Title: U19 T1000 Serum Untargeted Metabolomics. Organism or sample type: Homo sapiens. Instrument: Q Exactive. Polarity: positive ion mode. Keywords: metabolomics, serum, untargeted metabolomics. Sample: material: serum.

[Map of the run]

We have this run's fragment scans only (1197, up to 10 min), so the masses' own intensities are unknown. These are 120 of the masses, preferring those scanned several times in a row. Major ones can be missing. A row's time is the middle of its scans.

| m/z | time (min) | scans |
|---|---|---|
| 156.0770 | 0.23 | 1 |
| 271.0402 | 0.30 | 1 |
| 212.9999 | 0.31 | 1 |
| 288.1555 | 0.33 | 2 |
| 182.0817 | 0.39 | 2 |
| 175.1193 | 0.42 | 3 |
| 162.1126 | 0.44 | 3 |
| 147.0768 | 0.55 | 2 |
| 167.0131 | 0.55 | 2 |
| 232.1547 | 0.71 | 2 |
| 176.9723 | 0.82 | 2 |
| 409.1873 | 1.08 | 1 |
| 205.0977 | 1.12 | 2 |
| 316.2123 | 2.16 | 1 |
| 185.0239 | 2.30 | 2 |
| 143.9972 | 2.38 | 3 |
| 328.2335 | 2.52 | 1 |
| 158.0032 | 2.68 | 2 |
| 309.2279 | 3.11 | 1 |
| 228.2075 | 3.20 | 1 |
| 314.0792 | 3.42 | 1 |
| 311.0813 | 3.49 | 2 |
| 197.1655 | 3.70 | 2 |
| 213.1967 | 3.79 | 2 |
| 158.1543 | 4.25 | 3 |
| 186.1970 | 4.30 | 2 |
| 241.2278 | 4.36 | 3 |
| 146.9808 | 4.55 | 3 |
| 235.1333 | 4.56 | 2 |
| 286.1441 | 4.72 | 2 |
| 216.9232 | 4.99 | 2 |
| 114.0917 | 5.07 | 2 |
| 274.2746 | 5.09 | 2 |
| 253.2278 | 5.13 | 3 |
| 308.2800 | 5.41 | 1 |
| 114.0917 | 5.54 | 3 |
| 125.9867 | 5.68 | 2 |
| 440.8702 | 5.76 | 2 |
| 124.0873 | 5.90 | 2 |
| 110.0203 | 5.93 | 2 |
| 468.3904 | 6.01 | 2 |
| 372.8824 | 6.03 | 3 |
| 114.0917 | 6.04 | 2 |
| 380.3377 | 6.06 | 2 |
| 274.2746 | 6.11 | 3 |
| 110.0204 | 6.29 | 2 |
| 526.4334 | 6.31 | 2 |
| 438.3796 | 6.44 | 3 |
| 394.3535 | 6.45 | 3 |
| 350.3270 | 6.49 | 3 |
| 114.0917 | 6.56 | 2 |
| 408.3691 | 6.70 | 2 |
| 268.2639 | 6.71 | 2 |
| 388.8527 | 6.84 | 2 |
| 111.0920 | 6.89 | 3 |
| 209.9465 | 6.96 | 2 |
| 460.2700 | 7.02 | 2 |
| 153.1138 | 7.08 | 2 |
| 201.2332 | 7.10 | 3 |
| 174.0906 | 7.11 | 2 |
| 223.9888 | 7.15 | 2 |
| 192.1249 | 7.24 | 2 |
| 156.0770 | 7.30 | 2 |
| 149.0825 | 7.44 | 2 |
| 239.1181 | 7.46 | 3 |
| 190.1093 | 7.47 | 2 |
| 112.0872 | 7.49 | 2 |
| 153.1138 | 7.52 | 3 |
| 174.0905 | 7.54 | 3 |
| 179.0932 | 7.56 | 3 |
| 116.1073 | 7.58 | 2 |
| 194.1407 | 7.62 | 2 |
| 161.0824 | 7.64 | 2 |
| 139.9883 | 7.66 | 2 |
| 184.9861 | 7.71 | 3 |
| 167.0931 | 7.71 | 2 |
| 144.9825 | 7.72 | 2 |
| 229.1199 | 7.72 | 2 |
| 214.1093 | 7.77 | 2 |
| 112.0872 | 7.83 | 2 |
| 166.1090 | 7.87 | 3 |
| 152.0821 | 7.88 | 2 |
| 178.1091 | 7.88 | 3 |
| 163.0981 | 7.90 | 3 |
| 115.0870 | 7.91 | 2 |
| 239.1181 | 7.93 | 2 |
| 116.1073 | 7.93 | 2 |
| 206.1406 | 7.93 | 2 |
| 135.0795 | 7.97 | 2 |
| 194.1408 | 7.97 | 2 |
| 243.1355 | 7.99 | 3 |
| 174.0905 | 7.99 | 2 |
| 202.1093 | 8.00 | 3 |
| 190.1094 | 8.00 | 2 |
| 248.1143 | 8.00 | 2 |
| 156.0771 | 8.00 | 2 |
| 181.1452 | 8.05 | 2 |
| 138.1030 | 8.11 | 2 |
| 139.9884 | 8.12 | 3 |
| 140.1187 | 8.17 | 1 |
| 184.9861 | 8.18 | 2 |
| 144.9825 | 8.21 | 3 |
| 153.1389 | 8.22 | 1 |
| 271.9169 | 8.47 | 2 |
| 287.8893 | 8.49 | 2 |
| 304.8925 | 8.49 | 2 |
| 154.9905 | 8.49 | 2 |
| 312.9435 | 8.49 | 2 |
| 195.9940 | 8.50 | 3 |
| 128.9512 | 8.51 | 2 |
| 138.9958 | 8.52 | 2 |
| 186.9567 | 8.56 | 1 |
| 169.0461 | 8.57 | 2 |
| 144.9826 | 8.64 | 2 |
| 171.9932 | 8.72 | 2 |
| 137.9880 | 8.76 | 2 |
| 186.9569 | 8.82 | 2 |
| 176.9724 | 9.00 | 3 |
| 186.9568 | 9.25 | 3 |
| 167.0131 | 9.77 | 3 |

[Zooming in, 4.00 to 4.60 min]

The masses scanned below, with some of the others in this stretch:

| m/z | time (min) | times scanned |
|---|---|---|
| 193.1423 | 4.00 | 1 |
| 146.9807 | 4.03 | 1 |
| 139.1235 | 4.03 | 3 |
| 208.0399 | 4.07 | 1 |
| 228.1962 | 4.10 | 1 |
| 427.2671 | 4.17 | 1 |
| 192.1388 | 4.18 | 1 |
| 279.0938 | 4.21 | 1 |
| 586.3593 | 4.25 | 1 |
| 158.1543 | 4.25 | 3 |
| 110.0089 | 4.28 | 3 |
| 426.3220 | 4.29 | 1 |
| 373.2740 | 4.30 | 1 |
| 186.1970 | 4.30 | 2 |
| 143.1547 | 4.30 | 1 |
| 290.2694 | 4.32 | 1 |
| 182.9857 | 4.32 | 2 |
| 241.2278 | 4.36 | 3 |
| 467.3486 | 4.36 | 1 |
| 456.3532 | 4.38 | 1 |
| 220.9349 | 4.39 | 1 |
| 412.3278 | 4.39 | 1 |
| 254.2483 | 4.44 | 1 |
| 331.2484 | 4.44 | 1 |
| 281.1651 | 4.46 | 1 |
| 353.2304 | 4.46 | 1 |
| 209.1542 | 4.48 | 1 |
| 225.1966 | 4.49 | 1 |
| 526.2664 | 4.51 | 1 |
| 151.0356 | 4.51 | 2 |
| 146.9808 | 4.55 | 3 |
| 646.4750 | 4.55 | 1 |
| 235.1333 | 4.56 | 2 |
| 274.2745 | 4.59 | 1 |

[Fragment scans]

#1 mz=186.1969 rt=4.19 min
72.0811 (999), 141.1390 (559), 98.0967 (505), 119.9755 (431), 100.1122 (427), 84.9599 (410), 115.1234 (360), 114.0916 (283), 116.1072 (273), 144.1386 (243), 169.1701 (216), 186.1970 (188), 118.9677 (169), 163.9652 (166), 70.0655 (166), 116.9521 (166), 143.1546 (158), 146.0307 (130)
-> C10H24N3+; most likely C10H23N3 as [M+H]+. No structure assigned.
Annotated peaks: m/z 186.1970 C10H24N3+ (precursor); m/z 169.1701 C10H21N2+ loss of NH3; m/z 143.1546 C8H19N2+ loss of C2H5N; m/z 141.1390 C8H17N2+ loss of C2H7N; m/z 115.1234 C6H15N2+ loss of C4H9N; m/z 100.1122 C6H14N+ loss of C4H10N2; m/z 98.0967 C6H12N+ loss of C4H12N2; m/z 72.0811 C4H10N+; m/z 70.0655 C4H8N+

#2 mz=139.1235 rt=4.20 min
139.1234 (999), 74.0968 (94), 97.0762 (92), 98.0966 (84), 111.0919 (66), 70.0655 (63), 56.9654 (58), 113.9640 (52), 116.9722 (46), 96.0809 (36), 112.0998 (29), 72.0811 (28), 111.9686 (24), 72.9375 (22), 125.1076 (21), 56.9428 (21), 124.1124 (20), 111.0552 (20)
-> Ion formula probably C8H15N2+. A better scan would help confirm this.
Annotated peaks: m/z 139.1234 C8H15N2+ (precursor); m/z 125.1076 C7H13N2+ loss of CH2; m/z 111.0919 C6H11N2+ loss of C2H4; m/z 98.0966 C6H12N+ loss of C2H3N; m/z 97.0762 C5H9N2+ loss of C3H6; m/z 96.0809 C6H10N+ loss of C2H5N; m/z 74.0968 C4H12N+ loss of C4H3N; m/z 72.0811 C4H10N+ loss of C4H5N; m/z 70.0655 C4H8N+ loss of C4H7N

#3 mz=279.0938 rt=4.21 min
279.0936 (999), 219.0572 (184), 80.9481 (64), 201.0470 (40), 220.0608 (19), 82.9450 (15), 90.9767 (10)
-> Ion formula probably C18H16OP+.

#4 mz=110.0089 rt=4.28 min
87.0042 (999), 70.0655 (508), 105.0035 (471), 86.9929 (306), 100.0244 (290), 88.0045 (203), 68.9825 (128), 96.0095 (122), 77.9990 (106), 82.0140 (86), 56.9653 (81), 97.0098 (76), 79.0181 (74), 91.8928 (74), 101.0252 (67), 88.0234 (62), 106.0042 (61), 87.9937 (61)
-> Reads as magnesium adduct ion (MgC3H4NO2+).

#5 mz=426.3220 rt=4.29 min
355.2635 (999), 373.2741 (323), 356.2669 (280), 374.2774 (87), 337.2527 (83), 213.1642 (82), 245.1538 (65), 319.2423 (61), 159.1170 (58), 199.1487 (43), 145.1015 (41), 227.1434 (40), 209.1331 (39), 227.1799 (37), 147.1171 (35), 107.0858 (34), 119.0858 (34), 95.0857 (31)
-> [M+NH4]+ of cholic acid (C24H40O5); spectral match. CC(CCC(=O)O)C1CCC2C3C(O)CC4CC(O)CCC4(C)C3CC(O)C12C. (Lipids and lipid-like molecules > Steroids and steroid derivatives).
Annotated peaks: m/z 373.2741 C24H37O3+ loss of 2 H2O + NH3; m/z 355.2635 C24H35O2+; m/z 337.2527 C24H33O+; m/z 227.1799 C17H23+; m/z 227.1434 C16H19O+; m/z 213.1642 C16H21+; m/z 209.1331 C16H17+; m/z 199.1487 C15H19+; m/z 159.1170 C12H15+; m/z 147.1171 C11H15+; m/z 145.1015 C11H13+; m/z 119.0858 C9H11+; m/z 107.0858 C8H11+; m/z 95.0857 C7H11+

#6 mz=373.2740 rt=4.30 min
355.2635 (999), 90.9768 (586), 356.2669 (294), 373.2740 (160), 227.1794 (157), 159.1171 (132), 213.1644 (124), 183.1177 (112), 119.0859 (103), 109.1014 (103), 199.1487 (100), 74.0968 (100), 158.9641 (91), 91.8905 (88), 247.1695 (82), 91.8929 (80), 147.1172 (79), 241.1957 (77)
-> Comes out with scan 5, and together they fit one molecule, C24H40O5, as [M+NH4]+ there and [M+H-2H2O]+ here. The ion is then C24H37O3+.
Annotated peaks: m/z 373.2740 C24H37O3+ (precursor); m/z 355.2635 C24H35O2+ loss of H2O; m/z 247.1695 C16H23O2+; m/z 241.1957 C18H25+; m/z 227.1794 C17H23+; m/z 213.1644 C16H21+; m/z 199.1487 C15H19+; m/z 183.1177 C14H15+; m/z 159.1171 C12H15+; m/z 147.1172 C11H15+; m/z 119.0859 C9H11+; m/z 109.1014 C8H13+

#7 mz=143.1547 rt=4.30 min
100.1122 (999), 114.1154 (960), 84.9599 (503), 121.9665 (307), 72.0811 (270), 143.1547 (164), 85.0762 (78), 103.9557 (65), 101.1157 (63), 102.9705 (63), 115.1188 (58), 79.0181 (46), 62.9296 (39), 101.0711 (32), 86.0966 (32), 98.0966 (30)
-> C8H19N2+; most likely C8H18N2 as [M+H]+. No structure assigned.
Annotated peaks: m/z 143.1547 C8H19N2+ (precursor); m/z 100.1122 C6H14N+ loss of C2H5N; m/z 85.0762 C4H9N2+ loss of C4H10; m/z 72.0811 C4H10N+ loss of C4H9N

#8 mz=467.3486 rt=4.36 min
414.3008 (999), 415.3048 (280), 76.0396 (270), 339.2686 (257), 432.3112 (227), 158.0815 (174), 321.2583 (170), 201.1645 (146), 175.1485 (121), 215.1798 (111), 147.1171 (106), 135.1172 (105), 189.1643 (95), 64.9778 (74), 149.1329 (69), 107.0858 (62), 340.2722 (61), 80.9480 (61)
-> [M+NH4]+ of C26H43NO5; probably Glycoursodeoxycholic acid, CC(CCC(=O)NCC(=O)O)C1CCC2C3C(O)CC4CC(O)CCC4(C)C3CCC12C or a near isomer. Likely class: Steroids and steroid derivatives.
Annotated peaks: m/z 432.3112 C26H42NO4+ loss of H2O + NH3; m/z 414.3008 C26H40NO3+ loss of 2 H2O + NH3; m/z 339.2686 C24H35O+; m/z 321.2583 C24H33+; m/z 215.1798 C16H23+; m/z 201.1645 C15H21+; m/z 189.1643 C14H21+; m/z 175.1485 C13H19+; m/z 158.0815 C7H12NO3+; m/z 149.1329 C11H17+; m/z 147.1171 C11H15+; m/z 135.1172 C10H15+; m/z 107.0858 C8H11+; m/z 76.0396 C2H6NO2+

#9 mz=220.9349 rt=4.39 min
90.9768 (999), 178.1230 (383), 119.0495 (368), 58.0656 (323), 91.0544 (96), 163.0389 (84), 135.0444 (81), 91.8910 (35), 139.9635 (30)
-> Unknown.

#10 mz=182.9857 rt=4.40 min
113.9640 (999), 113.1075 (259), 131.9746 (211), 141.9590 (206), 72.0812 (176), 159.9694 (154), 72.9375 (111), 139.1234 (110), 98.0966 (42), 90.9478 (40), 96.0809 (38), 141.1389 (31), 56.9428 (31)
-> Likely inorganic or metal-containing ion.

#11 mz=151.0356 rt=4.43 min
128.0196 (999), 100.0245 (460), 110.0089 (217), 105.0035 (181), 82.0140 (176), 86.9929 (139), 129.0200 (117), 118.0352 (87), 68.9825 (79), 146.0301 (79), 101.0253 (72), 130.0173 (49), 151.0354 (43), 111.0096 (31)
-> Reads as magnesium adduct ion (MgC5H7N2O2+).

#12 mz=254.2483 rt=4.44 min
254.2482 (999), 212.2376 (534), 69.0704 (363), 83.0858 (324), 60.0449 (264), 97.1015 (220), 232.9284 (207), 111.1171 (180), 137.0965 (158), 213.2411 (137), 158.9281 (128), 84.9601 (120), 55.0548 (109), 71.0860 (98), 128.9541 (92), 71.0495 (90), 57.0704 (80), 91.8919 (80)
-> C16H32NO+; most likely C16H31NO as [M+H]+. No structure assigned.
Possible structures for C16H31NO [M+H]+ (probability): N-[(E)-tetradec-2-enyl]acetamide, CCCCCCCCCCCC=CCNC(C)=O: 0.22; none of these: 0.78
Annotated peaks: m/z 254.2482 C16H32NO+ (precursor); m/z 212.2376 C14H30N+ loss of C2H2O; m/z 137.0965 C9H13O+; m/z 111.1171 C8H15+; m/z 97.1015 C7H13+; m/z 83.0858 C6H11+; m/z 71.0860 C5H11+; m/z 71.0495 C4H7O+; m/z 69.0704 C5H9+; m/z 60.0449 C2H6NO+; m/z 57.0704 C4H9+; m/z 55.0548 C4H7+

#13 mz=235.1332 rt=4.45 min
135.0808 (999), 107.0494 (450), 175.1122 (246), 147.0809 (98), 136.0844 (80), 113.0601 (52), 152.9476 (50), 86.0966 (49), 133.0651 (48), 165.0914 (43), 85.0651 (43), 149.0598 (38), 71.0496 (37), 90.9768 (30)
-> C14H19O3+; most likely C14H18O3 as [M+H]+. No structure assigned.
Annotated peaks: m/z 175.1122 C12H15O+ loss of C2H4O2; m/z 165.0914 C10H13O2+ loss of C4H6O; m/z 147.0809 C10H11O+ loss of C4H8O2; m/z 135.0808 C9H11O+; m/z 133.0651 C9H9O+; m/z 113.0601 C6H9O2+; m/z 107.0494 C7H7O+; m/z 85.0651 C5H9O+

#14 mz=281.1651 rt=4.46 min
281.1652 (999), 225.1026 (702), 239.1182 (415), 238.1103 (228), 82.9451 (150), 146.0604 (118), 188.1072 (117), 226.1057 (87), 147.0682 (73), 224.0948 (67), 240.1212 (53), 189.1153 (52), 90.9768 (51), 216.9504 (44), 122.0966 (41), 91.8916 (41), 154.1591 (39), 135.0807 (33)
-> Ion formula probably C18H21N2O+.
Annotated peaks: m/z 281.1652 C18H21N2O+ (precursor); m/z 239.1182 C15H15N2O+ loss of C3H6; m/z 238.1103 C15H14N2O+•; m/z 225.1026 C14H13N2O+ loss of C4H8; m/z 188.1072 C12H14NO+ loss of C6H7N; m/z 147.0682 C9H9NO+•; m/z 146.0604 C9H8NO+; m/z 135.0807 C9H11O+; m/z 122.0966 C8H12N+

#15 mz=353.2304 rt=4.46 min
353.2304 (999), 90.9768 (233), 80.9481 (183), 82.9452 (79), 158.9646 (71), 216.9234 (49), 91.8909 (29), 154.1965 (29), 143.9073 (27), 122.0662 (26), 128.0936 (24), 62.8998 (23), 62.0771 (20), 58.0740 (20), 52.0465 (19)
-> Ion formula probably C18H34NaO5+. A better scan would help confirm this.

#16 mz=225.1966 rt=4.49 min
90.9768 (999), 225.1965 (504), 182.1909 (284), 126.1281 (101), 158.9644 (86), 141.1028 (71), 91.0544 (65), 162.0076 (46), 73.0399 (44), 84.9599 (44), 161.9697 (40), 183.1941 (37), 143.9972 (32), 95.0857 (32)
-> Composition C13H25N2O+; not identified further. A better scan would help confirm this. Much of the strong signal is not assigned to this ion.

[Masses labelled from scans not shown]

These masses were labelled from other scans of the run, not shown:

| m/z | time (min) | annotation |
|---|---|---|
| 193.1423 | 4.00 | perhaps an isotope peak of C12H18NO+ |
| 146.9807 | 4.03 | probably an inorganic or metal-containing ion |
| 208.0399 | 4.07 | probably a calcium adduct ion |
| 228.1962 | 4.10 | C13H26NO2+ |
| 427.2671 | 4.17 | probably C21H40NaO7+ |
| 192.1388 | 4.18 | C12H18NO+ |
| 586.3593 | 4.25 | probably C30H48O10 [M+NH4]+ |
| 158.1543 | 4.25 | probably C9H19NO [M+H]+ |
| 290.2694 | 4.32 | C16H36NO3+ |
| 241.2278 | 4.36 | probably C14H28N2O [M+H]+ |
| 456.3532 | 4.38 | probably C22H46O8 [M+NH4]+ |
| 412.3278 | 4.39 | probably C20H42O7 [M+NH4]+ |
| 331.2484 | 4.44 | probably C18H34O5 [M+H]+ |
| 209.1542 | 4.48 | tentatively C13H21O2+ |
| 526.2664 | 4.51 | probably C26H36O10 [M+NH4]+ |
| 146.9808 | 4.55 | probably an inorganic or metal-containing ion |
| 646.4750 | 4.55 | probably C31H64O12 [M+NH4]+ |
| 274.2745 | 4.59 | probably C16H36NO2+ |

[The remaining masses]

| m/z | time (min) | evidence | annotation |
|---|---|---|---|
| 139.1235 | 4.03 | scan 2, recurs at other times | tentatively C8H15N2+ (perhaps background, or a peak's tail) |
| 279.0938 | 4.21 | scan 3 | tentatively C18H16OP+ |
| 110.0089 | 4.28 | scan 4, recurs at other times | probably a magnesium adduct ion (perhaps background, or a peak's tail) |
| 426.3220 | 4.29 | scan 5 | putatively cholic acid, C24H40O5 [M+NH4]+ |
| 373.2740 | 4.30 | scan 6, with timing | probably [M+H-2H2O]+ of the molecule that gives 426.3220 (putatively cholic acid) |
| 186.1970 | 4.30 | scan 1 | probably C10H23N3 [M+H]+ |
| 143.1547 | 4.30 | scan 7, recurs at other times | probably C8H18N2 [M+H]+ (perhaps background, or a peak's tail) |
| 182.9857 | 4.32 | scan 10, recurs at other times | probably an inorganic or metal-containing ion (perhaps background, or a peak's tail) |
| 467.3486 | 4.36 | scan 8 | likely Glycoursodeoxycholic acid or an isomer, C26H43NO5 [M+NH4]+ |
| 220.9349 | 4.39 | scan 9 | not assigned |
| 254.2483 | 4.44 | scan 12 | probably C16H31NO [M+H]+ |
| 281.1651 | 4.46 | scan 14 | tentatively C18H21N2O+ |
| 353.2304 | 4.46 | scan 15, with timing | probably [M+Na]+ of the molecule that gives 331.2484 (C18H34O5) |
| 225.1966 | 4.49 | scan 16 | probably C13H25N2O+ (the spectrum may be mixed) |
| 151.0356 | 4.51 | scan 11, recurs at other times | probably a magnesium adduct ion (perhaps background, or a peak's tail) |
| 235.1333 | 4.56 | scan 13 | probably C14H18O3 [M+H]+ |

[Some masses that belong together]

- At 4.29 min, 2 masses probably come from one molecule, putatively cholic acid (C24H40O5): 426.3220 [M+NH4]+ and 373.2740 [M+H-2H2O]+.
- At 4.44 min, 2 masses probably come from one molecule, C18H34O5: 331.2484 [M+H]+ and 353.2304 [M+Na]+.